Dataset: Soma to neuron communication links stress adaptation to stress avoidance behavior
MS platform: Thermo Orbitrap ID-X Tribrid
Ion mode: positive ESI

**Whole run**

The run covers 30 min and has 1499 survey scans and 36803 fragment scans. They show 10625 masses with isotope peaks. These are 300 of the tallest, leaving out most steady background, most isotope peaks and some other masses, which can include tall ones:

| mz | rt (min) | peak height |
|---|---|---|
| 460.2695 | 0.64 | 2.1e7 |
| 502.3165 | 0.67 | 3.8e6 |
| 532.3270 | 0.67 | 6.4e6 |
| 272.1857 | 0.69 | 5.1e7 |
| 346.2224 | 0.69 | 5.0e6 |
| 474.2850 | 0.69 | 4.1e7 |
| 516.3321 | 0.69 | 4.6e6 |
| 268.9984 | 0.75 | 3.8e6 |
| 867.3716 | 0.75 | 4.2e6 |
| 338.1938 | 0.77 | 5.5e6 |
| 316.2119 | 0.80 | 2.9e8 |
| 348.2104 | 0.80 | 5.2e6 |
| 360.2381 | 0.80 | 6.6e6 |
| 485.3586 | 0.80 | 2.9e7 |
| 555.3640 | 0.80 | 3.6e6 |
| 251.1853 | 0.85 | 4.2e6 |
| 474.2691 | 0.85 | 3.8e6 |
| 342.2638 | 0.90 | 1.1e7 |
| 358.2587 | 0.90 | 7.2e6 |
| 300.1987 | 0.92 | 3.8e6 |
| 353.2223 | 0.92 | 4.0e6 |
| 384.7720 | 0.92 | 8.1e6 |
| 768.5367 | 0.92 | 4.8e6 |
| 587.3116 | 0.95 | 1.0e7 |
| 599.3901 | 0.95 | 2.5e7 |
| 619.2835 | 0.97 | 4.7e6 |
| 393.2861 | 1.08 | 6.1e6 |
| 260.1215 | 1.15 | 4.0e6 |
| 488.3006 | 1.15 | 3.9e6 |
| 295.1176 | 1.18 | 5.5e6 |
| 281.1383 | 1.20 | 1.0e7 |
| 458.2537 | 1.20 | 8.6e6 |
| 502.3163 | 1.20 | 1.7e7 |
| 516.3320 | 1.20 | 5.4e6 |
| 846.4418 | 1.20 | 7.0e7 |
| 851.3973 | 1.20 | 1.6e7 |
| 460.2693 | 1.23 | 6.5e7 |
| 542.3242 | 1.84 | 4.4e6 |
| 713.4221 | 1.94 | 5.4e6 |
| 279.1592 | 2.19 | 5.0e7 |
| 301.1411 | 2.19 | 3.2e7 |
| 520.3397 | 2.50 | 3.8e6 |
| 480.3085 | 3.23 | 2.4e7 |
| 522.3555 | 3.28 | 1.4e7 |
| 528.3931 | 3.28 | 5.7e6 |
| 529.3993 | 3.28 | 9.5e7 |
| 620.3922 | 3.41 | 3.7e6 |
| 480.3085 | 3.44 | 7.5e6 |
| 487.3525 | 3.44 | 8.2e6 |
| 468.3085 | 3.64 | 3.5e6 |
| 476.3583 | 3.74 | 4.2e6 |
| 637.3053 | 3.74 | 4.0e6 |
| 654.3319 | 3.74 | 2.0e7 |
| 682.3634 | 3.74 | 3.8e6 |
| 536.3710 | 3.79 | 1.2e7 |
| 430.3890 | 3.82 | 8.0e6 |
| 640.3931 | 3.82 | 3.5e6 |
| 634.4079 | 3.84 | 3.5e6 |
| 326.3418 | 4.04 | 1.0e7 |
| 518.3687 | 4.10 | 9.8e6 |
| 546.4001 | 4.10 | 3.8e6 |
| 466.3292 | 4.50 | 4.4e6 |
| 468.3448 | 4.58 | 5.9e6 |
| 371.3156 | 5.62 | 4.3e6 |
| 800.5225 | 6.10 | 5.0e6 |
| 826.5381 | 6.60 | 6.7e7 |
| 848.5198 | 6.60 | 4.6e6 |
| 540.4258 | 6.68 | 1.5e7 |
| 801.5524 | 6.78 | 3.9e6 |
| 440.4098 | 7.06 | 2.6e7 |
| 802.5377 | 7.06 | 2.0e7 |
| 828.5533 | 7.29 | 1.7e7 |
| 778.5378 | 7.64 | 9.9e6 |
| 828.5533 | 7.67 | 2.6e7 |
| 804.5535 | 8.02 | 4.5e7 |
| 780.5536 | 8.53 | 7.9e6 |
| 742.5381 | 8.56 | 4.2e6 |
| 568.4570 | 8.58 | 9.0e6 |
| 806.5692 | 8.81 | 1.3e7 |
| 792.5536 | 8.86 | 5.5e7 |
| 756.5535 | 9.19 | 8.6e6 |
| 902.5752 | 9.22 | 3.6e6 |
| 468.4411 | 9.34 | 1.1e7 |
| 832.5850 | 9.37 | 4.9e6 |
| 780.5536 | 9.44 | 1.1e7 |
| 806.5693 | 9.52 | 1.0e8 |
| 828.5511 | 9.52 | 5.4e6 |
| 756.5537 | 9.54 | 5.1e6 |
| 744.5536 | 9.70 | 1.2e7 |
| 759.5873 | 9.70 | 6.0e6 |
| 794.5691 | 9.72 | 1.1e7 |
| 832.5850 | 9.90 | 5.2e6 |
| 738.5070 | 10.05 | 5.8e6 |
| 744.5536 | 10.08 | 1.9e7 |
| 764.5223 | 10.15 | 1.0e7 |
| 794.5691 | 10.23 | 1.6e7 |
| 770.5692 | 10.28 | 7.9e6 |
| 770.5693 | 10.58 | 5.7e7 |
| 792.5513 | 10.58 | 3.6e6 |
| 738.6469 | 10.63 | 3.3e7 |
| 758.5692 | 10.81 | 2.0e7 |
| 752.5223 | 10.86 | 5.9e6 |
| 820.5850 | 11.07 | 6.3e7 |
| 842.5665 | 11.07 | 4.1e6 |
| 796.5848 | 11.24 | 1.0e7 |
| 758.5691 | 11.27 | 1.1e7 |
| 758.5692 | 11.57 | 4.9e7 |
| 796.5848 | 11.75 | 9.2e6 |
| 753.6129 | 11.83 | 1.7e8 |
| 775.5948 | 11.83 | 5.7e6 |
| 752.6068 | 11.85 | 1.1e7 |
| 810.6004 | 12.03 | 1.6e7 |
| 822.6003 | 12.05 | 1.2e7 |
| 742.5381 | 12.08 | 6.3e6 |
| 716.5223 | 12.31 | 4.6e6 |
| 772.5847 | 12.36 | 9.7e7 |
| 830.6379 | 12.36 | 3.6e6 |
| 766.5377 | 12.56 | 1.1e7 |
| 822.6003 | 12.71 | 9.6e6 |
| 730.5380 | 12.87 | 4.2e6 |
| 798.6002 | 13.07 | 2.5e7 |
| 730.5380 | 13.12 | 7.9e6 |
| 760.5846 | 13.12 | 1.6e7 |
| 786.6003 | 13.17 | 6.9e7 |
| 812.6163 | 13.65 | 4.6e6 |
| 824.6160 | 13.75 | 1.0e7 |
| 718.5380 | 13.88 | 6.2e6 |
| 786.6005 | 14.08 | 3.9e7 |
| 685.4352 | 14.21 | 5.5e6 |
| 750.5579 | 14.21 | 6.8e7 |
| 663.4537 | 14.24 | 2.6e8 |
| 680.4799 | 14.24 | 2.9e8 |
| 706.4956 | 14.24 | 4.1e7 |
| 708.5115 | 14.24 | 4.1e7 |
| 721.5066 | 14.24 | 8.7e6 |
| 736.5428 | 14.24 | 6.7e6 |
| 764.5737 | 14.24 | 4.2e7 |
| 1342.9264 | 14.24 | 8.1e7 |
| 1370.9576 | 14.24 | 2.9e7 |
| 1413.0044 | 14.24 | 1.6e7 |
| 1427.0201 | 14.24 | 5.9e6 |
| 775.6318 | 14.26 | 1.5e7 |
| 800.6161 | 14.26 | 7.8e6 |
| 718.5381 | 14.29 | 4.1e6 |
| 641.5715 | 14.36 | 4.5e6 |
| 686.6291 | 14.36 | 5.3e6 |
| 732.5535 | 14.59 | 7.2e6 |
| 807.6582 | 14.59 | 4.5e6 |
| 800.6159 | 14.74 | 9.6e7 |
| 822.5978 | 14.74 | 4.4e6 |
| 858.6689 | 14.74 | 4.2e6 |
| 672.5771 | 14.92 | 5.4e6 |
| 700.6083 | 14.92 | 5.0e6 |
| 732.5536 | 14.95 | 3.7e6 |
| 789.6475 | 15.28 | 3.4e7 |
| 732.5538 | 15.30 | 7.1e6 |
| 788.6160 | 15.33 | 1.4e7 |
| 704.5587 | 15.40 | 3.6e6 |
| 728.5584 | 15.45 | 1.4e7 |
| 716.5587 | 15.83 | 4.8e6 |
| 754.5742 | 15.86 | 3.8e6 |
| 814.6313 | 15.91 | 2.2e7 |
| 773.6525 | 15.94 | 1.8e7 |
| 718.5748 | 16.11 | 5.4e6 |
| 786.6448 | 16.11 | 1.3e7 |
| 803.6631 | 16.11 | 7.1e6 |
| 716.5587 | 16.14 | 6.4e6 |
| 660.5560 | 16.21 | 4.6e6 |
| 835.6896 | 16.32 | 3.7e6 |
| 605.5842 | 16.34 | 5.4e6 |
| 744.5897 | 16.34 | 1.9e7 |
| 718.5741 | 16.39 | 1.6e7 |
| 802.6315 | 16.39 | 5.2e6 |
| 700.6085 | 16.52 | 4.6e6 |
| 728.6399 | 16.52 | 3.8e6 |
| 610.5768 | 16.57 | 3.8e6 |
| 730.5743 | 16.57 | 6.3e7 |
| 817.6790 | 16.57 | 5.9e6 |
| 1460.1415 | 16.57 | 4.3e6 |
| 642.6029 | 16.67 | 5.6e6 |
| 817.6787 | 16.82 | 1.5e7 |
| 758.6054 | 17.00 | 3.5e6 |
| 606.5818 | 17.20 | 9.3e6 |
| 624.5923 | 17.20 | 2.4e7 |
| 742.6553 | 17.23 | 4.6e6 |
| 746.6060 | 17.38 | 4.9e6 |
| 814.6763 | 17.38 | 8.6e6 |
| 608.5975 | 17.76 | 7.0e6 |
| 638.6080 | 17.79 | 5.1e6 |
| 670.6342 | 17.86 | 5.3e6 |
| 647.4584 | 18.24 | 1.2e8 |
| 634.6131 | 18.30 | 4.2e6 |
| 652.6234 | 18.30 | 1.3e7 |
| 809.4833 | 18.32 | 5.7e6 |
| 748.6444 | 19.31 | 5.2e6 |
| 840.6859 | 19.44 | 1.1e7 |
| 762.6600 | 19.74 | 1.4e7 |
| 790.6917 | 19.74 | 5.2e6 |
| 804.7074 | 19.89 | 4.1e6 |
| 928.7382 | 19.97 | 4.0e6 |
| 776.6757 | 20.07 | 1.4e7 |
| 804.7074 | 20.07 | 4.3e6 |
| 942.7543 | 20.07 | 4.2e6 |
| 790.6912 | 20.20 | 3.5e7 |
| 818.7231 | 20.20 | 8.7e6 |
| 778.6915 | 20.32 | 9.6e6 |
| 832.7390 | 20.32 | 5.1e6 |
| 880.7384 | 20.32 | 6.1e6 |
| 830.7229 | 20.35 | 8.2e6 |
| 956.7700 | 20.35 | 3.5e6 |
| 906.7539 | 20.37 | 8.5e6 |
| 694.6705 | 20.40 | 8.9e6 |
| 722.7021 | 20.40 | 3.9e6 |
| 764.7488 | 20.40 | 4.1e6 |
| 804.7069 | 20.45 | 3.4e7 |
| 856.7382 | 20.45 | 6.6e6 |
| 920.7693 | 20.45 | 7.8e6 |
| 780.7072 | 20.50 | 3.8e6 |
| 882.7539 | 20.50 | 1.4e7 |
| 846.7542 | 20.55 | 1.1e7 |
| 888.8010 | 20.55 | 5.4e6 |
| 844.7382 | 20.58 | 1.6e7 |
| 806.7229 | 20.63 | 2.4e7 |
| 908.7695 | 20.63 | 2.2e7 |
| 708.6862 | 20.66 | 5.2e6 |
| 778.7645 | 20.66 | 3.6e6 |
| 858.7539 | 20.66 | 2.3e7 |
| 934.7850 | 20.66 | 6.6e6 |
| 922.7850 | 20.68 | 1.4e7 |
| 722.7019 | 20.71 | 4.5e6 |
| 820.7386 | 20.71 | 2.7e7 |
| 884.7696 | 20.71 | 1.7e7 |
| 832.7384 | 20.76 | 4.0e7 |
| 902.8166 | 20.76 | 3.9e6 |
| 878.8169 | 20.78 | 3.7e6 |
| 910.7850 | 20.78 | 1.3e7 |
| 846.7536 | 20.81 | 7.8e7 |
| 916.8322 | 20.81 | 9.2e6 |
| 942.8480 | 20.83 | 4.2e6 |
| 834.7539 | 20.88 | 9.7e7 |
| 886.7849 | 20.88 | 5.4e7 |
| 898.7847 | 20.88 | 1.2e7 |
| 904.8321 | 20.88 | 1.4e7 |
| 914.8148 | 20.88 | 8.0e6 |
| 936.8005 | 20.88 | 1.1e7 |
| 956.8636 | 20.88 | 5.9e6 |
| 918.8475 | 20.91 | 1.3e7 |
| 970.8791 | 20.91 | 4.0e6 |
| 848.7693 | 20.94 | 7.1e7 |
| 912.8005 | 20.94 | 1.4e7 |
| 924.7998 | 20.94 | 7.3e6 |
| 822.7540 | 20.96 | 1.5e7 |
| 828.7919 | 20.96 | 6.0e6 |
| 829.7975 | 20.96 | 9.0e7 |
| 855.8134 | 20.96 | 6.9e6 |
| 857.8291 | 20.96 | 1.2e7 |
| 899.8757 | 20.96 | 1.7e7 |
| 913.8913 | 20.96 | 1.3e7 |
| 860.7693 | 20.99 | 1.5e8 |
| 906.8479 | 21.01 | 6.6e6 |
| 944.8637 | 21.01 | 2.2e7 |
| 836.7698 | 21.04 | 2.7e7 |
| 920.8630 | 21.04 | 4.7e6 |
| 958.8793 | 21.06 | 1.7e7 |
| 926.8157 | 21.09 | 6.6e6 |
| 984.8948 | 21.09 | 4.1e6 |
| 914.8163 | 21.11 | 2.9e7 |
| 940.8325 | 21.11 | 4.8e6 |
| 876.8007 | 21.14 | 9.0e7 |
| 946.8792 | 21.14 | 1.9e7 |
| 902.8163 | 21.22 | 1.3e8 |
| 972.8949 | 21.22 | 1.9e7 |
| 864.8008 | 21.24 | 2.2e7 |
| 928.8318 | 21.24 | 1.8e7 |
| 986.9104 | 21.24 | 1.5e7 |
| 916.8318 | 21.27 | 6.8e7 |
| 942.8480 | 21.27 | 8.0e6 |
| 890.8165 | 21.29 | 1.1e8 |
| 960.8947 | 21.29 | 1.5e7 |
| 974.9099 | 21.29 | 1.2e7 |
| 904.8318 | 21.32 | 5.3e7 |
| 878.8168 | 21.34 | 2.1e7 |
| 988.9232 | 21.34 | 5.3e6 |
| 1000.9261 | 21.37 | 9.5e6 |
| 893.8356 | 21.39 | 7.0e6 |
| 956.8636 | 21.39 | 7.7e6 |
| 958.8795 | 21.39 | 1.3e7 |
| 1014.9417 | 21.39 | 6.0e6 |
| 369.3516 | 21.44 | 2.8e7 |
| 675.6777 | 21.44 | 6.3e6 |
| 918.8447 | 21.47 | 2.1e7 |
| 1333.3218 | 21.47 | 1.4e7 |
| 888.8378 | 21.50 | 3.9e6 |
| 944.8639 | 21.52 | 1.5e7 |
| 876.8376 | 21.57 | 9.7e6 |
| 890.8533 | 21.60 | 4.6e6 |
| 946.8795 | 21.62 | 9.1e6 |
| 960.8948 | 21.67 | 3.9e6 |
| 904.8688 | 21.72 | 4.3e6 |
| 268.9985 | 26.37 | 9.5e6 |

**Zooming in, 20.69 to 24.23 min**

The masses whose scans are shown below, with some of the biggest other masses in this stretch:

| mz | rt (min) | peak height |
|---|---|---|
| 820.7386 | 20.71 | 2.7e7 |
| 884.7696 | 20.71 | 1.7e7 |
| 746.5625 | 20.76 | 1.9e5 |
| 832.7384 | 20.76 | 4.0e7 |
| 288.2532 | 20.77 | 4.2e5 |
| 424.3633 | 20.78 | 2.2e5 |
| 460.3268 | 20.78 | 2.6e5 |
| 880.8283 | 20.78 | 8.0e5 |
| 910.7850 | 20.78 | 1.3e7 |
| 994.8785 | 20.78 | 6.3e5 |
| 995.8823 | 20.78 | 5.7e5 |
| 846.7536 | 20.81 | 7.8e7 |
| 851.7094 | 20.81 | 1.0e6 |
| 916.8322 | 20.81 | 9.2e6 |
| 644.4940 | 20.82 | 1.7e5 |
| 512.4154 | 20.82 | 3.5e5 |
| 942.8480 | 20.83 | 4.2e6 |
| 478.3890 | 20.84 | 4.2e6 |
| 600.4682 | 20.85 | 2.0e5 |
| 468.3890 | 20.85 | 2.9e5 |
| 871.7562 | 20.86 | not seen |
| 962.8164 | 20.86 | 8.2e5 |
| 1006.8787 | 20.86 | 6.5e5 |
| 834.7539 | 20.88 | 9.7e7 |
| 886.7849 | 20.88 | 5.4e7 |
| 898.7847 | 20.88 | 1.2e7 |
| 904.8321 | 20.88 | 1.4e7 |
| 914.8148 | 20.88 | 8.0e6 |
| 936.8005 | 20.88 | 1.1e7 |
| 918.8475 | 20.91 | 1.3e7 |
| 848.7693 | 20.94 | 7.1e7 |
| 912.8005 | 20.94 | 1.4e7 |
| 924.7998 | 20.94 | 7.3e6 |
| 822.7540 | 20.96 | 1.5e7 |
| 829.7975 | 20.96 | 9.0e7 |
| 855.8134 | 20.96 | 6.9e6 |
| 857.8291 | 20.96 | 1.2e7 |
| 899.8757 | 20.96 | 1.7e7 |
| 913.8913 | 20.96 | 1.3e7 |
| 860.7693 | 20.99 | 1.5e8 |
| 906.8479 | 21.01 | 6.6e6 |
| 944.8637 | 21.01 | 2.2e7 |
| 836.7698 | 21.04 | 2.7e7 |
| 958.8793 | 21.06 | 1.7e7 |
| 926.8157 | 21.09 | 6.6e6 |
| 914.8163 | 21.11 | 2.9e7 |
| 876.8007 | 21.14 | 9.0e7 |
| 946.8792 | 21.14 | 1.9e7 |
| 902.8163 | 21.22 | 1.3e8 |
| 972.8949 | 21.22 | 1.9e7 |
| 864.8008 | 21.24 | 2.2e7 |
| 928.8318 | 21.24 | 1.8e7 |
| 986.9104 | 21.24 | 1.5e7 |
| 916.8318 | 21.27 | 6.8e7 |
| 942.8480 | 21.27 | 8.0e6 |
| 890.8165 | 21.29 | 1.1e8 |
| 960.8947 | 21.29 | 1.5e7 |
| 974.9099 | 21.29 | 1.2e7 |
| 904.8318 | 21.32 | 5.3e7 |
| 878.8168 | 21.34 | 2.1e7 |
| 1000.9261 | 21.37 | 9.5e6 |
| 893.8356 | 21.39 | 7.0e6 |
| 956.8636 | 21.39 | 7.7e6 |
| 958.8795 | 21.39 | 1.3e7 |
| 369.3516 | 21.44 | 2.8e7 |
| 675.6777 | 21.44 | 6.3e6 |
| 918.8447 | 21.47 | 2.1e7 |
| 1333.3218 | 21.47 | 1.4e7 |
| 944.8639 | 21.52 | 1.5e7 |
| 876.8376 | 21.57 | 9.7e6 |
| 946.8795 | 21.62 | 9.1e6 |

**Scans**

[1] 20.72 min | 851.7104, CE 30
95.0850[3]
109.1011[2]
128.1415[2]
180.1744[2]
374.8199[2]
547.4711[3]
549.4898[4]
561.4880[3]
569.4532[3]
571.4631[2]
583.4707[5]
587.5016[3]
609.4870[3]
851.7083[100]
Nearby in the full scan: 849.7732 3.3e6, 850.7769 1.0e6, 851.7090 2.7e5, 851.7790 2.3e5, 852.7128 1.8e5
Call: Best ion formula, uncertain: C53H96NaO6+.
Annotated peaks: 851.7083 = precursor; 583.4707 = C38H63O4+; 569.4532 = C35H62NaO4+; 561.4880 = C36H65O4+; 547.4711 = C35H63O4+; 109.1011 = C8H13+; 95.0850 = C7H11+

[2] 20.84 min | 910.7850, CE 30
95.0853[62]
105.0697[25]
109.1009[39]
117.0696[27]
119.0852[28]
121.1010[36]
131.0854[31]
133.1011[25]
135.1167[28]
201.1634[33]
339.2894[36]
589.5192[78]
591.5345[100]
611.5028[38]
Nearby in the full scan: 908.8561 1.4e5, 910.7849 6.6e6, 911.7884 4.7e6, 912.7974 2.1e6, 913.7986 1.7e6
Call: Lipid: TG 55:6 (C58H100O6, [M+NH4]+).
Annotated peaks: 611.5028 = C40H67O4+; 591.5345 = C38H71O4+; 589.5192 = C38H69O4+; 339.2894 = C21H39O3+; 201.1634 = C15H21+; 135.1167 = C10H15+; 133.1011 = C10H13+; 131.0854 = C10H11+; 121.1010 = C9H13+; 119.0852 = C9H11+; 117.0696 = C9H9+; 109.1009 = C8H13+; 105.0697 = C8H9+; 95.0853 = C7H11+

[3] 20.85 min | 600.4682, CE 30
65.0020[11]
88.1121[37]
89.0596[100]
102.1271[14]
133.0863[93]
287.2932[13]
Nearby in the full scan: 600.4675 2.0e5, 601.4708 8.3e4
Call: Ion formula C30H66NO10+; adduct and structure open. (p = 0.90). Likely class: Organooxygen compounds.
Annotated peaks: 287.2932 = C18H39O2+; 133.0863 = C6H13O3+; 89.0596 = C4H9O2+; 65.0020 = C4HO+

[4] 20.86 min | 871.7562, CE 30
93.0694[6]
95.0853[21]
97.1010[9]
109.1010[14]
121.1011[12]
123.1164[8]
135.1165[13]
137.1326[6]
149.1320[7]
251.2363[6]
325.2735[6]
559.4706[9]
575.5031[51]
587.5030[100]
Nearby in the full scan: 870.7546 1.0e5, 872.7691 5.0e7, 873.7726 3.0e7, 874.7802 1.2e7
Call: Best ion formula, uncertain: C55H100NO6+.

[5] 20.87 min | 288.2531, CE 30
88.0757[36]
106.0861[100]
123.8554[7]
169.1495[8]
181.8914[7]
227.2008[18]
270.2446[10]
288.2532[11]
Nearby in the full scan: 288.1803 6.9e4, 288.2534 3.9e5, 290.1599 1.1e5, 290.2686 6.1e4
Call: [M+H]+ of C16H33NO3: Lauryl diethanolamide, CCCCCCCCCCCC(=O)N(CCO)CCO, or an isomer much like it. (p = 0.98). Likely class: Fatty Acyls.
Annotated peaks: 288.2532 = precursor; 227.2008 = C14H27O2+; 106.0861 = C4H12NO2+; 88.0757 = C4H10NO+
Chance of each structure for C16H33NO3 [M+H]+: Lauryl diethanolamide, CCCCCCCCCCCC(=O)N(CCO)CCO 16%; other 84%

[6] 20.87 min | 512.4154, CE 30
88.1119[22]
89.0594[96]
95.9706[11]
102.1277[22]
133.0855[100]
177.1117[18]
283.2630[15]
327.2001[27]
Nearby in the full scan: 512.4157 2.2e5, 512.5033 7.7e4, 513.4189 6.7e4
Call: Ion formula C26H58NO8+; adduct and structure open. (p = 0.99).
Annotated peaks: 327.2001 = C14H31O8+; 177.1117 = C8H17O4+; 133.0855 = C6H13O3+; 89.0594 = C4H9O2+

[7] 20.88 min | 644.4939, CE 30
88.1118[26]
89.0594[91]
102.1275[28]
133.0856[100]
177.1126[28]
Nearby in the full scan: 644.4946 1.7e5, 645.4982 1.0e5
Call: Ion formula C32H70NO11+; adduct and structure open. (p = 0.92).
Annotated peaks: 177.1126 = C8H17O4+; 133.0856 = C6H13O3+; 89.0594 = C4H9O2+

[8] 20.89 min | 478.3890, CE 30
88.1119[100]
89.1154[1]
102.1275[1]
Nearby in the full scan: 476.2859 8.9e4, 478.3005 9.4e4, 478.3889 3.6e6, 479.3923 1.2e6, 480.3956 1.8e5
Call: Ion formula C29H52NO4+; adduct and structure open. (p = 0.92).
Annotated peaks: 88.1119 = C5H14N+

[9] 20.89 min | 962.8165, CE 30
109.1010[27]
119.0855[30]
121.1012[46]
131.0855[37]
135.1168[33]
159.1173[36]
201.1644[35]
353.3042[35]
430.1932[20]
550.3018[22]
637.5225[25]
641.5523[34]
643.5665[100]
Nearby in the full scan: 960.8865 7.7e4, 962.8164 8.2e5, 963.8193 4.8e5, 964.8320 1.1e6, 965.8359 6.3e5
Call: Ion formula C62H108NO6+; adduct and structure open. (p = 0.99).
Annotated peaks: 643.5665 = C42H75O4+; 641.5523 = C45H71NO+•; 353.3042 = C22H41O3+; 201.1644 = C15H21+; 159.1173 = C12H15+; 135.1168 = C10H15+; 131.0855 = C10H11+; 121.1012 = C9H13+; 119.0855 = C9H11+; 109.1010 = C8H13+

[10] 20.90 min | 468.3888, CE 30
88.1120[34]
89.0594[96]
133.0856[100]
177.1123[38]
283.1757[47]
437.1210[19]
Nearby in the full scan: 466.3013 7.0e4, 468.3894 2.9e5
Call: Ion formula C24H54NO7+; adduct and structure open. (p = 0.93).
Annotated peaks: 283.1757 = C12H27O7+

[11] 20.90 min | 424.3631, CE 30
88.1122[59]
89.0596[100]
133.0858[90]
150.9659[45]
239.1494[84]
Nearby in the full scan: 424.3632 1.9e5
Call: Ion formula C22H50NO6+; adduct and structure open. (p = 0.95).
Annotated peaks: 239.1494 = C10H23O6+

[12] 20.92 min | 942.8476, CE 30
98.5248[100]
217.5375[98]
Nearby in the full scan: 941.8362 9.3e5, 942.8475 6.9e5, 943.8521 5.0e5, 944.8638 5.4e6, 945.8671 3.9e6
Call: Best ion formula, uncertain: C60H112NO6+. A better scan would help confirm this.

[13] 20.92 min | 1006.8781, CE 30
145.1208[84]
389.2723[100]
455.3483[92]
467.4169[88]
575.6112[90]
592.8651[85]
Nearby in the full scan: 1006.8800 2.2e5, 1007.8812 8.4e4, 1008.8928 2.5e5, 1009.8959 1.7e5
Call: Best ion formula, uncertain: C65H116NO6+. A better scan would help confirm this.

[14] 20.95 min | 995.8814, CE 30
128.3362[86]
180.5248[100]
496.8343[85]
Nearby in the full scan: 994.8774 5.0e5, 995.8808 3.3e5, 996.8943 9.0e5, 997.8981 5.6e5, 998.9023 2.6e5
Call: Best ion formula, uncertain: C64H116NO6+. The selected precursor is its M+1 isotope peak.

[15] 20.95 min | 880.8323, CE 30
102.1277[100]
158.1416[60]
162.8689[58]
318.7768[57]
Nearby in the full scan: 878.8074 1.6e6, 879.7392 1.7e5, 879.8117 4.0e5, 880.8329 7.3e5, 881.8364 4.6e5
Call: Best ion formula, uncertain: C55H110NO6+.

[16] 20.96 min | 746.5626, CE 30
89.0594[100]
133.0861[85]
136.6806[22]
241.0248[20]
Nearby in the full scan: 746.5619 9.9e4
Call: Ion C37H80NO13+, likely [M+NH4]+ of C37H76O13; structure open. (p = 0.72).
Annotated peaks: 133.0861 = C6H13O3+; 89.0594 = C4H9O2+
Chance of each structure for C37H76O13 [M+NH4]+: CCCCCCCCCCCCCOCCOCCOCCOCCOCCOCCOCCOCCOCCOCCOCCOCCO 18%; other 82%

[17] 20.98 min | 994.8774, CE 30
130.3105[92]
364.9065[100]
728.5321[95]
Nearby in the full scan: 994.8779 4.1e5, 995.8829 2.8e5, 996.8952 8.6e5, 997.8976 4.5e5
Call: Best ion formula, uncertain: C64H116NO6+. A better scan would help confirm this. Some main peaks are unassigned, so the spectrum may be mixed.

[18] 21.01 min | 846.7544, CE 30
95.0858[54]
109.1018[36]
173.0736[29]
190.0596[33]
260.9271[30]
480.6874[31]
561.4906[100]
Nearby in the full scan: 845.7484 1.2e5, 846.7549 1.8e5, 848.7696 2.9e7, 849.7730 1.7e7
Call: Best ion formula, uncertain: C53H100NO6+.

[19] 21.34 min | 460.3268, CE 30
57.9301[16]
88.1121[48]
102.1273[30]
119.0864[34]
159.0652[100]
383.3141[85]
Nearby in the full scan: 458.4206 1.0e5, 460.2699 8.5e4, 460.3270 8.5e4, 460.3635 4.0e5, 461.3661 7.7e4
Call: Low-mass fragments fit 159.0652 C7H11O4+, 102.1273 C6H16N+, 88.1121 C5H14N+. The spectrum may be mixed.

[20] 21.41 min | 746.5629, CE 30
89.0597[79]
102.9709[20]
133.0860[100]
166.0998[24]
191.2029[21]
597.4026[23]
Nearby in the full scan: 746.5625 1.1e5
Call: Best ion formula, uncertain: C37H80NO13+. (p = 0.57).
Annotated peaks: 133.0860 = C6H13O3+; 89.0597 = C4H9O2+
Chance of each structure for C37H76O13 [M+NH4]+: CCCCCCCCCCCCCOCCOCCOCCOCCOCCOCCOCCOCCOCCOCCOCCOCCO 10%; other 90%

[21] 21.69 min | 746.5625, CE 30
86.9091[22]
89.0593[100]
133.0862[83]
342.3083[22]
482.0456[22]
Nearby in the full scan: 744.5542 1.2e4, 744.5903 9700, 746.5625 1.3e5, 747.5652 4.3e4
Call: Ion C37H80NO13+, likely [M+NH4]+ of C37H76O13; structure open. (p = 0.72).
Annotated peaks: 133.0862 = C6H13O3+; 89.0593 = C4H9O2+
Chance of each structure for C37H76O13 [M+NH4]+: CCCCCCCCCCCCCOCCOCCOCCOCCOCCOCCOCCOCCOCCOCCOCCOCCO 10%; CCCCCCC(CCCCC)COCCOCCOCCOCCOCCOCCOCCOCCOCCOCCOCCOCCO 3%; other 87%

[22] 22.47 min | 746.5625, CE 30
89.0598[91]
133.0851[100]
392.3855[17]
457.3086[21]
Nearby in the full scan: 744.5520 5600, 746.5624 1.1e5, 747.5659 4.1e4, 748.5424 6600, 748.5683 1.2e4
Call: Best ion formula, uncertain: C37H80NO13+. (p = 0.65).
Annotated peaks: 133.0851 = C6H13O3+; 89.0598 = C4H9O2+

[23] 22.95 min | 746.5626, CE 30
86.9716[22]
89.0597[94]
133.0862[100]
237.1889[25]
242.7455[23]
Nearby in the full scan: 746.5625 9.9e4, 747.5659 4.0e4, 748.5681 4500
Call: Ion C37H80NO13+, likely [M+NH4]+ of C37H76O13; structure open. (p = 0.72).
Annotated peaks: 133.0862 = C6H13O3+; 89.0597 = C4H9O2+
Chance of each structure for C37H76O13 [M+NH4]+: CCCCCCCCCCCCCOCCOCCOCCOCCOCCOCCOCCOCCOCCOCCOCCOCCO 9%; CCCCCCC(CCCCC)COCCOCCOCCOCCOCCOCCOCCOCCOCCOCCOCCOCCO 3%; other 88%

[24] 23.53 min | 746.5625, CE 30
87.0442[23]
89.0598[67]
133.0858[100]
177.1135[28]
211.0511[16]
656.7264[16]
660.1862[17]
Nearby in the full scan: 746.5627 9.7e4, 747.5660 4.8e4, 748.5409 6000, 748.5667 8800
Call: Ion C37H80NO13+, likely [M+NH4]+ of C37H76O13; structure open. (p = 0.86). Likely class: Organooxygen compounds.
Annotated peaks: 133.0858 = C6H13O3+; 89.0598 = C4H9O2+; 87.0442 = C4H7O2+
Chance of each structure for C37H76O13 [M+NH4]+: CCCCCCCCCCCCCOCCOCCOCCOCCOCCOCCOCCOCCOCCOCCOCCOCCO 46%; CC(C)CCCCCCCCCCOCCOCCOCCOCCOCCOCCOCCOCCOCCOCCOCCOCCO 4%; other 50%

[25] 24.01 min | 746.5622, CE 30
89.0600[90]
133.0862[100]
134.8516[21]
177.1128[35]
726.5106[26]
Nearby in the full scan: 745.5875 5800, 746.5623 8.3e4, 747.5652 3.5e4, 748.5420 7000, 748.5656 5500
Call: Ion C37H80NO13+, likely [M+NH4]+ of C37H76O13; structure open. (p = 0.72).
Annotated peaks: 177.1128 = C8H17O4+; 133.0862 = C6H13O3+; 89.0600 = C4H9O2+
Chance of each structure for C37H76O13 [M+NH4]+: CCCCCCCCCCCCCOCCOCCOCCOCCOCCOCCOCCOCCOCCOCCOCCOCCO 18%; other 82%

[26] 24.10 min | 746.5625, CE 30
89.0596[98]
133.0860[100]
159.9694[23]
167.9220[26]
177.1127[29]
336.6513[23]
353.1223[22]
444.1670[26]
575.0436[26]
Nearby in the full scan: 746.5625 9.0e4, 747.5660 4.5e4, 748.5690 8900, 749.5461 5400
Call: Best ion formula, uncertain: C37H80NO13+. A better scan would help confirm this. (p = 0.85).
Annotated peaks: 177.1127 = C8H17O4+; 133.0860 = C6H13O3+; 89.0596 = C4H9O2+
Chance of each structure for C37H76O13 [M+NH4]+: CCCCCCCCCCCCCOCCOCCOCCOCCOCCOCCOCCOCCOCCOCCOCCOCCO 25%; other 75%

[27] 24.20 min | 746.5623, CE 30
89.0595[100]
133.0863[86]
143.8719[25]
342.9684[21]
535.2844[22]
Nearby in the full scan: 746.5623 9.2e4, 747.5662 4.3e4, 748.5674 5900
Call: Best ion formula, uncertain: C37H80NO13+. (p = 0.65).
Annotated peaks: 133.0863 = C6H13O3+; 89.0595 = C4H9O2+

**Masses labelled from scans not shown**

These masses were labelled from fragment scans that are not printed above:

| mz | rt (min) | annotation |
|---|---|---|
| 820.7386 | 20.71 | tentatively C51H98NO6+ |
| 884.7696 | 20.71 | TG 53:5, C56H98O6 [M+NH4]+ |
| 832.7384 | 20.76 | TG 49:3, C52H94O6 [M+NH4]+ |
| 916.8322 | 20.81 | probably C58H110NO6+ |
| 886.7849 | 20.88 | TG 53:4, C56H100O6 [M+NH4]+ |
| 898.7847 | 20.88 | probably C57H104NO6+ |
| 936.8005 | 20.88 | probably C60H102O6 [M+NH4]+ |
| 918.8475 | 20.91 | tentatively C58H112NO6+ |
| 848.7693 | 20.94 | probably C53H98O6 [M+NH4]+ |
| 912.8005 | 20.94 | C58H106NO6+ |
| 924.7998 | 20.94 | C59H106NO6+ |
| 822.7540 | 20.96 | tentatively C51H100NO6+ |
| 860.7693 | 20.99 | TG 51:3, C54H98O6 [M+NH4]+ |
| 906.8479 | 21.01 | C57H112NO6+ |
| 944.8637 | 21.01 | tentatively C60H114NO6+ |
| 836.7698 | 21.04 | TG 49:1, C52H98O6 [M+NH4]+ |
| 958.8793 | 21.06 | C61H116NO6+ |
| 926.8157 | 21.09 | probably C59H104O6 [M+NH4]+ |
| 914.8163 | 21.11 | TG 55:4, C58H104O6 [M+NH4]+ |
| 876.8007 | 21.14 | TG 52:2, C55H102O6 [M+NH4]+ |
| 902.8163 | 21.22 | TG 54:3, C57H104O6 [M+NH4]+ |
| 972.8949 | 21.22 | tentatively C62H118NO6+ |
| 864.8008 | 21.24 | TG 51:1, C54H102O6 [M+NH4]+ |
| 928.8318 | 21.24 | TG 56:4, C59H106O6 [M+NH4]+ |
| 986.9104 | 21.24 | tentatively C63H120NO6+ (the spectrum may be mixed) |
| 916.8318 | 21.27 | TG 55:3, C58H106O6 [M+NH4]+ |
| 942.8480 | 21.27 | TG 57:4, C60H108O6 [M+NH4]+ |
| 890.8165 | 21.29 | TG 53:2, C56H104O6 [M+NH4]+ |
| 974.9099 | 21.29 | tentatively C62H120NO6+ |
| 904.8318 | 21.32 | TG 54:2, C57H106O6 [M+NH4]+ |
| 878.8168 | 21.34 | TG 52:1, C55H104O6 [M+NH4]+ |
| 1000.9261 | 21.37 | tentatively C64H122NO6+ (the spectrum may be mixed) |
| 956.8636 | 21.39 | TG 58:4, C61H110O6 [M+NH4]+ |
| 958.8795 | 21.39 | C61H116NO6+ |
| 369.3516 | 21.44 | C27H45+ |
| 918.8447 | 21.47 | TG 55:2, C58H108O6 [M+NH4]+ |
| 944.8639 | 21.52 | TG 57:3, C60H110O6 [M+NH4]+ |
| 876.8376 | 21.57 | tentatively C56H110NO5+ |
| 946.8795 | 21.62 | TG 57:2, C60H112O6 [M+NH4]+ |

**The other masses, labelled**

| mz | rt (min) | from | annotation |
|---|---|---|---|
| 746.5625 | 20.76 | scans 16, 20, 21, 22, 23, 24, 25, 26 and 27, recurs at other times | probably C37H76O13 [M+NH4]+ (perhaps background, or a peak's tail) |
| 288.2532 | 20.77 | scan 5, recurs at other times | Lauryl diethanolamide or an isomer, C16H33NO3 [M+H]+, usually a lab contaminant (perhaps background, or a peak's tail) |
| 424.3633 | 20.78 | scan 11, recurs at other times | C22H50NO6+ (perhaps background, or a peak's tail) |
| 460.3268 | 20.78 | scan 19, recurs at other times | unknown (perhaps background, or a peak's tail) |
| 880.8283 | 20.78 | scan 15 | tentatively C55H110NO6+ |
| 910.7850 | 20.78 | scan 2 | TG 55:6, C58H100O6 [M+NH4]+ |
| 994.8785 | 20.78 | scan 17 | tentatively C64H116NO6+ (the spectrum may be mixed) |
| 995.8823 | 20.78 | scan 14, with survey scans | probably an isotope peak of 994.8785 |
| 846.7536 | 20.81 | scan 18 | tentatively C53H100NO6+ |
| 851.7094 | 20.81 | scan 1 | tentatively C53H96NaO6+ |
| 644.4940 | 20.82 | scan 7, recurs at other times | C32H70NO11+ (perhaps background, or a peak's tail) |
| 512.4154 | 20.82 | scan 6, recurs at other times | C26H58NO8+ (perhaps background, or a peak's tail) |
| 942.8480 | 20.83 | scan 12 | tentatively C60H112NO6+ |
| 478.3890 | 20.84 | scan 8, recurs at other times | C29H52NO4+ (perhaps background, or a peak's tail) |
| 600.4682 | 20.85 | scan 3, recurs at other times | C30H66NO10+ (perhaps background, or a peak's tail) |
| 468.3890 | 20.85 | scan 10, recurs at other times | C24H54NO7+ (perhaps background, or a peak's tail) |
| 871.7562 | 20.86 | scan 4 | perhaps an isotope peak of C55H100NO6+ (not in the survey scan, so doubtful) |
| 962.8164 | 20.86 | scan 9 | C62H108NO6+ |
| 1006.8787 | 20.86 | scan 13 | tentatively C65H116NO6+ |
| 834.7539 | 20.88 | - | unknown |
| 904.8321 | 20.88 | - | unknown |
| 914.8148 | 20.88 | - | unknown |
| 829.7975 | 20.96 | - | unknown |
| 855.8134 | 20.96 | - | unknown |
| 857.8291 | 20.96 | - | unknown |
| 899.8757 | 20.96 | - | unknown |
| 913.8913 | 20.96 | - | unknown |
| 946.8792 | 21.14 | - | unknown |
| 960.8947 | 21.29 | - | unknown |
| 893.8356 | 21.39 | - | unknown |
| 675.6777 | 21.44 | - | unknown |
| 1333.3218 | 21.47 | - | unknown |